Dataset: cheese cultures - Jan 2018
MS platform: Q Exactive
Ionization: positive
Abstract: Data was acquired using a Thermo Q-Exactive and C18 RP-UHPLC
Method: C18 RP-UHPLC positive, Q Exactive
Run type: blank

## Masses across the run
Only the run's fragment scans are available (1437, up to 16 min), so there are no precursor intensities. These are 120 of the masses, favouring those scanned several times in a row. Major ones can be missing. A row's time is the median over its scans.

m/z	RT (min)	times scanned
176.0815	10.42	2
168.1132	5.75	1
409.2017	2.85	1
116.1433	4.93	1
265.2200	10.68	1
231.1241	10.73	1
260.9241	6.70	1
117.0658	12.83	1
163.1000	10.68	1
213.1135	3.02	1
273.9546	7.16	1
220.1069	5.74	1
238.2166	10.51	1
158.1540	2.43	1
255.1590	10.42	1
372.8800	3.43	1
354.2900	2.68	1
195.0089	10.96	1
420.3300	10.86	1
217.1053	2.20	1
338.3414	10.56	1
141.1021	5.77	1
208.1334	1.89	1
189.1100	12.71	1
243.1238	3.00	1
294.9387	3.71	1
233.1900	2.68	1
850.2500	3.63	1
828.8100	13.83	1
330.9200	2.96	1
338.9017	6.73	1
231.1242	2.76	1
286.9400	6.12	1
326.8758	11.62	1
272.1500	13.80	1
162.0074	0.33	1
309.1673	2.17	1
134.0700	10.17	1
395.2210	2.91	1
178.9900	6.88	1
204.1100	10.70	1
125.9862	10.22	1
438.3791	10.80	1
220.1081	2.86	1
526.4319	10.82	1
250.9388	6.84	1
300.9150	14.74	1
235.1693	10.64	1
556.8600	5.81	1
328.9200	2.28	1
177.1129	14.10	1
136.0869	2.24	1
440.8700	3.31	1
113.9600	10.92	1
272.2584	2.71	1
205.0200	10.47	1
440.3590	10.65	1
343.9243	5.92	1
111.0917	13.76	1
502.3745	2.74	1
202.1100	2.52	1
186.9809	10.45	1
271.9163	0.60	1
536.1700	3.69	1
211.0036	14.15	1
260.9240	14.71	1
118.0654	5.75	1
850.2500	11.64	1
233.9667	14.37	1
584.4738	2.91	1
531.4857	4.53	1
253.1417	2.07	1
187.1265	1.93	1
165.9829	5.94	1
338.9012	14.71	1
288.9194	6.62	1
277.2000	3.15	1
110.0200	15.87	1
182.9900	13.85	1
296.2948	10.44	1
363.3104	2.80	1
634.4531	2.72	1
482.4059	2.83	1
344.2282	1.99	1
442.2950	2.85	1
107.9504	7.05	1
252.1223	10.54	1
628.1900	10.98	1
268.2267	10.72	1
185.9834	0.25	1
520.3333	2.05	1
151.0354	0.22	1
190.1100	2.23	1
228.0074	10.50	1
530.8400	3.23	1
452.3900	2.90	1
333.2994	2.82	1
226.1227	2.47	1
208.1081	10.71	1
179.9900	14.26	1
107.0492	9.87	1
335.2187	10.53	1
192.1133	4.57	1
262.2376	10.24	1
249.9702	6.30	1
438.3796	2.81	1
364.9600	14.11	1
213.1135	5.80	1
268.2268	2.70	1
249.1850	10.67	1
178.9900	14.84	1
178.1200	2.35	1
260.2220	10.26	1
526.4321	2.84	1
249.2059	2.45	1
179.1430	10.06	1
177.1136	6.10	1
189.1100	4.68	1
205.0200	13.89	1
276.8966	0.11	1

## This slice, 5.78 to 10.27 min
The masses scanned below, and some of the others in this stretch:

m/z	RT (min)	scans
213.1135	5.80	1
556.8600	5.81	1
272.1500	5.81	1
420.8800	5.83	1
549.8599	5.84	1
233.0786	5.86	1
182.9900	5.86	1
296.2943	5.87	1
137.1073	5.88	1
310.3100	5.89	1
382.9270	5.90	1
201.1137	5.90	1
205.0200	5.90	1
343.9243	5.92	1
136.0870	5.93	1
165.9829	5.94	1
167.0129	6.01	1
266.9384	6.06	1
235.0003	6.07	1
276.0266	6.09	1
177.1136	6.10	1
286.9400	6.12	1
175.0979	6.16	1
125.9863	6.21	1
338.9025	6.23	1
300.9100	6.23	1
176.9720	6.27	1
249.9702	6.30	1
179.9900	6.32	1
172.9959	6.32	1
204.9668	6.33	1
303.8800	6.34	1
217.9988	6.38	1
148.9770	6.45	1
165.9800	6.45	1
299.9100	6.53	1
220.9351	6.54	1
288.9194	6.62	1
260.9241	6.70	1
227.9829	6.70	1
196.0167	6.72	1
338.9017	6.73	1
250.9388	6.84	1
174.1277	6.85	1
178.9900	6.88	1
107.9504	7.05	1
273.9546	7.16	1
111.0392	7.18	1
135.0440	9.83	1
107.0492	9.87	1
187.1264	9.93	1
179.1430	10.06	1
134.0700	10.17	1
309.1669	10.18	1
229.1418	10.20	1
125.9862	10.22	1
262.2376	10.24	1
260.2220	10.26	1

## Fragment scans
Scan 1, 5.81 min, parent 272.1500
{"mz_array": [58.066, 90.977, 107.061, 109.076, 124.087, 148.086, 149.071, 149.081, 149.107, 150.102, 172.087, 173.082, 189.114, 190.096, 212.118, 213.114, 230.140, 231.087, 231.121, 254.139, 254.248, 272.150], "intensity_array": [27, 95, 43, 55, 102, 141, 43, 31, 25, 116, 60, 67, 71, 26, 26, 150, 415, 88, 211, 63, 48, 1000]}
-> Composition C14H18N5O+; not identified further. Another ion of the same compound would help confirm this. (p = 0.93).
Annotated peaks: 58.066: C3H8N+ | 107.061: C6H7N2+ | 109.076: C6H9N2+ | 124.087: C6H10N3+ | 148.086: C8H10N3+ | 149.071: C8H9N2O+ | 149.081: C7H9N4+ | 149.107: C9H13N2+ | 150.102: C8H12N3+ | 172.087: C10H10N3+ | 173.082: C9H9N4+ | 189.114: C10H13N4+ | 212.118: C13H14N3+ | 213.114: C12H13N4+ | 230.140: C12H16N5+ | 254.139: C14H16N5+ | 272.150: C14H18N5O+ precursor

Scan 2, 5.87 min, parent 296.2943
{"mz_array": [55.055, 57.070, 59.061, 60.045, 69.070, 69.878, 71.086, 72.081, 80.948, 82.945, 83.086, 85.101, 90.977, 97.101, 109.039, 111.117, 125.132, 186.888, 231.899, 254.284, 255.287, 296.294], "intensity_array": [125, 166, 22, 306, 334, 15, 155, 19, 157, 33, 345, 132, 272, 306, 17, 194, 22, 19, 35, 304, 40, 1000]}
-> Composition C19H38NO+; not identified further. (p = 1.00).
Annotated peaks: 55.055: C4H7+ | 57.070: C4H9+ | 60.045: C2H6NO+ | 69.070: C5H9+ | 71.086: C5H11+ | 72.081: C4H10N+ | 83.086: C6H11+ | 85.101: C6H13+ | 97.101: C7H13+ | 111.117: C8H15+ | 125.132: C9H17+ | 254.284: C17H36N+ | 296.294: C19H38NO+ precursor

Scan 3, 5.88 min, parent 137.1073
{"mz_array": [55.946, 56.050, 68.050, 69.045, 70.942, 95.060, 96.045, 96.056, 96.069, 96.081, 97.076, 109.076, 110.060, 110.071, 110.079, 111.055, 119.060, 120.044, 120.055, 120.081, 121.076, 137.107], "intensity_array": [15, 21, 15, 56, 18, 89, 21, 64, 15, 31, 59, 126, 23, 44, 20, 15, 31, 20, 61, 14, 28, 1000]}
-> Composition C8H13N2+; not identified further. (p = 1.00).
Annotated peaks: 56.050: C3H6N+ | 68.050: C4H6N+ | 69.045: C3H5N2+ | 95.060: C5H7N2+ | 96.081: C6H10N+ | 97.076: C5H9N2+ | 109.076: C6H9N2+ | 120.081: C8H10N+ | 121.076: C7H9N2+ | 137.107: C8H13N2+ precursor

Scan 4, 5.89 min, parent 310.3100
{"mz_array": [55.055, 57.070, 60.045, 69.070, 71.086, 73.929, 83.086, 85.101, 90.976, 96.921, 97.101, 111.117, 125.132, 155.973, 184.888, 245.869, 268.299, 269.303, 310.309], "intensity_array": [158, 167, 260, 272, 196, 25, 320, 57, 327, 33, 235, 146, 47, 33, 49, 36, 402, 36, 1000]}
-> Composition C20H40NO+; not identified further. (p = 1.00).
Annotated peaks: 55.055: C4H7+ | 57.070: C4H9+ | 60.045: C2H6NO+ | 69.070: C5H9+ | 71.086: C5H11+ | 83.086: C6H11+ | 85.101: C6H13+ | 97.101: C7H13+ | 111.117: C8H15+ | 125.132: C9H17+ | 268.299: C18H38N+ | 310.309: C20H40NO+ precursor

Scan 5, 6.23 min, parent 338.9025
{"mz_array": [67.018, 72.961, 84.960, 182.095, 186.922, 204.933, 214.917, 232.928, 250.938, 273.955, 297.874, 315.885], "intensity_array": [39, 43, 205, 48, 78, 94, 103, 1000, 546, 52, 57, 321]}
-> Reads as inorganic or metal-containing ion. (p = 0.80)

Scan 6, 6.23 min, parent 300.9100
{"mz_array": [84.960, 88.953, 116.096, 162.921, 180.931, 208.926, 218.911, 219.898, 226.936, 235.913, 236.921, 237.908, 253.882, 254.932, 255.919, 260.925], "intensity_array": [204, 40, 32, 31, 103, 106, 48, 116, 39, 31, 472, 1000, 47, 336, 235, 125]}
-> Reads as inorganic or metal-containing ion. (p = 0.80)

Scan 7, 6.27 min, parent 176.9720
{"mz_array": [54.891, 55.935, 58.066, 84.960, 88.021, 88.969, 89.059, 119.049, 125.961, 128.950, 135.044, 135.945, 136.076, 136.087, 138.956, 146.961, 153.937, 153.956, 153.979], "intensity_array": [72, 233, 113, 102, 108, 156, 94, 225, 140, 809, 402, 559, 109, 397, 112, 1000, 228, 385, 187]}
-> Reads as inorganic or metal-containing ion. (p = 0.80)

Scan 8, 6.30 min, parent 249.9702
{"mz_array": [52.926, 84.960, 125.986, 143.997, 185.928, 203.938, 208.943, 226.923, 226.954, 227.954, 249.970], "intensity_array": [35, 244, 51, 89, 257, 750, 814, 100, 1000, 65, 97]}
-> Reads as inorganic or metal-containing ion. (p = 0.80)

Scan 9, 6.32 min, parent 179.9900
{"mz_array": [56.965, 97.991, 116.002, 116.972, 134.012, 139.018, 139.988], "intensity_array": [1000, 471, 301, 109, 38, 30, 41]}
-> Reads as inorganic or metal-containing ion. (p = 0.80)

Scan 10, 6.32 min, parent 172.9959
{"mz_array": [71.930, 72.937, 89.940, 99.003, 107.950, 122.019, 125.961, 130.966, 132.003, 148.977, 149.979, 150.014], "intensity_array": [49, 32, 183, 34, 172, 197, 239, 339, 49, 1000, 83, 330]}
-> Reads as inorganic or metal-containing ion. (p = 0.80)

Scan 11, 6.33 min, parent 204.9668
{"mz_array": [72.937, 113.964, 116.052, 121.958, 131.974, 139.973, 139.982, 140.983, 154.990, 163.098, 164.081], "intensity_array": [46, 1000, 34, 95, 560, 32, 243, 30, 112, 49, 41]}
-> Reads as inorganic or metal-containing ion. (p = 0.80)

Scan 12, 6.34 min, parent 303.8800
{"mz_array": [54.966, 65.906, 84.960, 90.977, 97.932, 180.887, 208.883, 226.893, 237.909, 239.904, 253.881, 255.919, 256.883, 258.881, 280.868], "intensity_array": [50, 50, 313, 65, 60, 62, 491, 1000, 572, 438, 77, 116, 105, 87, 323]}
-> Reads as inorganic or metal-containing ion. (p = 0.80)

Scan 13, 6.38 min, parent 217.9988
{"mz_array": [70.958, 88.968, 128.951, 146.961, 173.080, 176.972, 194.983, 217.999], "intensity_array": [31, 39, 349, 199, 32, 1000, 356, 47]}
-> Reads as inorganic or metal-containing ion. (p = 0.80)

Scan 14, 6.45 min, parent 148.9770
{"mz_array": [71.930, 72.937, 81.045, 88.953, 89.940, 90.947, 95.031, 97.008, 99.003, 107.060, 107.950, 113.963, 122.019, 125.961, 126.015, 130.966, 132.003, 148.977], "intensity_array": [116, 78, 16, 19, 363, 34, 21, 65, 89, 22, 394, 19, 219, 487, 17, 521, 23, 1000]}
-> Reads as inorganic or metal-containing ion. (p = 0.80)

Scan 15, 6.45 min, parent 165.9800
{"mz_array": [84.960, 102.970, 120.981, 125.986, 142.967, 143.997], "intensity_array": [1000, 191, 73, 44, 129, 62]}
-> Reads as inorganic or metal-containing ion. (p = 0.80)

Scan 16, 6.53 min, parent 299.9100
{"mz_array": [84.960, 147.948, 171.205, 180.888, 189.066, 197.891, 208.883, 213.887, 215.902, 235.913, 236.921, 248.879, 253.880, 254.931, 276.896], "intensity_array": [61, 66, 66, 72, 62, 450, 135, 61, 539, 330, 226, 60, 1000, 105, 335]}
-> Reads as inorganic or metal-containing ion. (p = 0.80)

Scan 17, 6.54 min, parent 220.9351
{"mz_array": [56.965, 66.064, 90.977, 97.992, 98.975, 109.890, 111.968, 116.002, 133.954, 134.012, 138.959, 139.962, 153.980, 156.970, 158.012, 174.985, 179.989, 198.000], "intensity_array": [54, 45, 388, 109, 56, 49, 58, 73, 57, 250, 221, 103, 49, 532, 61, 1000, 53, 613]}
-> Reads as inorganic or metal-containing ion. This scan alone may not settle the call. (p = 0.73)

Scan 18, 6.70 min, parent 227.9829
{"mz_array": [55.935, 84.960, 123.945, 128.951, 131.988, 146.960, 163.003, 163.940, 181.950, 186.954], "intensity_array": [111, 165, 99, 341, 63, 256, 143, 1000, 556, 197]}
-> Reads as inorganic or metal-containing ion. (p = 0.80)

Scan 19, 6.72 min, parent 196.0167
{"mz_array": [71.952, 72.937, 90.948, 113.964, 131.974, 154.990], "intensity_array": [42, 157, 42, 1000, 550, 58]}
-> Reads as inorganic or metal-containing ion. (p = 0.80)

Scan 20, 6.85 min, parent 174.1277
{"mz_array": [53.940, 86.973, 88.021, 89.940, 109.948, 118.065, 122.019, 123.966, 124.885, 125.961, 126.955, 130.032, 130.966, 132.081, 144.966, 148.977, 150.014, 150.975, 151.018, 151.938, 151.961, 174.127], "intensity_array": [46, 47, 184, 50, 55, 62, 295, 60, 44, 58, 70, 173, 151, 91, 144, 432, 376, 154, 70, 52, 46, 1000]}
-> Best ion formula, uncertain: C12H16N+. The call may need more than this one scan. Much of the strong signal is not assigned to this ion.

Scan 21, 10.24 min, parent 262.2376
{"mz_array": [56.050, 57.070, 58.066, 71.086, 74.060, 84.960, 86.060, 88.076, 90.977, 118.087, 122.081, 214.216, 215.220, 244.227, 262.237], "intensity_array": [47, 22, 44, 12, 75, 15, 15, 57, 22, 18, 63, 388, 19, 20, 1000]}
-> Composition C14H32NO3+; not identified further. (p = 0.98).
Annotated peaks: 56.050: C3H6N+ | 57.070: C4H9+ | 58.066: C3H8N+ | 74.060: C3H8NO+ | 88.076: C4H10NO+ | 118.087: C5H12NO2+ | 122.081: C4H12NO3+ | 214.216: C13H28NO+ | 244.227: C14H30NO2+ | 262.237: C14H32NO3+ precursor

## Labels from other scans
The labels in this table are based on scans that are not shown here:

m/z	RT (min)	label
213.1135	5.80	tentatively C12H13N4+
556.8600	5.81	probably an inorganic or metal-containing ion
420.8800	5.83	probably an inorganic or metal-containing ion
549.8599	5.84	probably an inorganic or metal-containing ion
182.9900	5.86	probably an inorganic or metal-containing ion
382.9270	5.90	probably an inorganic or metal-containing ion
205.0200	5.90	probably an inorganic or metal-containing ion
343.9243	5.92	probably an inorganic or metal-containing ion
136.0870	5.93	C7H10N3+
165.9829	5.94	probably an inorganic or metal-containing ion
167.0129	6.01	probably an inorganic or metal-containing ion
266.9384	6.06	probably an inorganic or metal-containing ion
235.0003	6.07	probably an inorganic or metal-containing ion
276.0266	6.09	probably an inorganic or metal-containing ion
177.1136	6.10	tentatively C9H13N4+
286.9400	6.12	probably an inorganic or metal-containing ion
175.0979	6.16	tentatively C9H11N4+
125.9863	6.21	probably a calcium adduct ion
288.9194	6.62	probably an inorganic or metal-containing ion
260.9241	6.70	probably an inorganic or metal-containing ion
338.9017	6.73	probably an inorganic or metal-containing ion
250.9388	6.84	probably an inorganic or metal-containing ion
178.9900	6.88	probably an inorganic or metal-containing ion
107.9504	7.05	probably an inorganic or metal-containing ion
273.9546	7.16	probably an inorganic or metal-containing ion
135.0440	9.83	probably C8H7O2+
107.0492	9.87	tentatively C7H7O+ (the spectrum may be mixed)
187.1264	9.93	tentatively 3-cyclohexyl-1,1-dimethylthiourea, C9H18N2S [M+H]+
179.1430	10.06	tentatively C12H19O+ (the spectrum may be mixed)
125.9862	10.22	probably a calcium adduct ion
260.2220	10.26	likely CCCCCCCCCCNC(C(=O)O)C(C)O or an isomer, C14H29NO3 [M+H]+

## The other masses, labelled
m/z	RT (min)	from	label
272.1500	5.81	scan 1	probably C14H18N5O+
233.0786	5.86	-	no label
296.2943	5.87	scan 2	C19H38NO+
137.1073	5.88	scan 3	C8H13N2+
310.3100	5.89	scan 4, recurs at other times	C20H40NO+ (perhaps background, or a peak's tail)
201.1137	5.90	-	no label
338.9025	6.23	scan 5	probably an inorganic or metal-containing ion
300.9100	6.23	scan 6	probably an inorganic or metal-containing ion
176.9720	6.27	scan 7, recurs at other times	probably an inorganic or metal-containing ion (perhaps background, or a peak's tail)
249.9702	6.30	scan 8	probably an inorganic or metal-containing ion
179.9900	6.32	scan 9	probably an inorganic or metal-containing ion
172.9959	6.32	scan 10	probably an inorganic or metal-containing ion
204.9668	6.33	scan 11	probably an inorganic or metal-containing ion
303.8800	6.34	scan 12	probably an inorganic or metal-containing ion
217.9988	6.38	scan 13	probably an inorganic or metal-containing ion
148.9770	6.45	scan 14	probably an inorganic or metal-containing ion
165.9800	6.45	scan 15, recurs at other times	probably an inorganic or metal-containing ion (perhaps background, or a peak's tail)
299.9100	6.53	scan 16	probably an inorganic or metal-containing ion
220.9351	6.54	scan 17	probably an inorganic or metal-containing ion
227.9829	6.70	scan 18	probably an inorganic or metal-containing ion
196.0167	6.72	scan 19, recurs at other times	probably an inorganic or metal-containing ion (perhaps background, or a peak's tail)
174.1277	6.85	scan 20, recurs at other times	tentatively C12H16N+ (the spectrum may be mixed) (perhaps background, or a peak's tail)
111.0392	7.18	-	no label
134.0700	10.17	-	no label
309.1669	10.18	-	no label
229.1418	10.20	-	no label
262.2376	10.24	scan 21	C14H32NO3+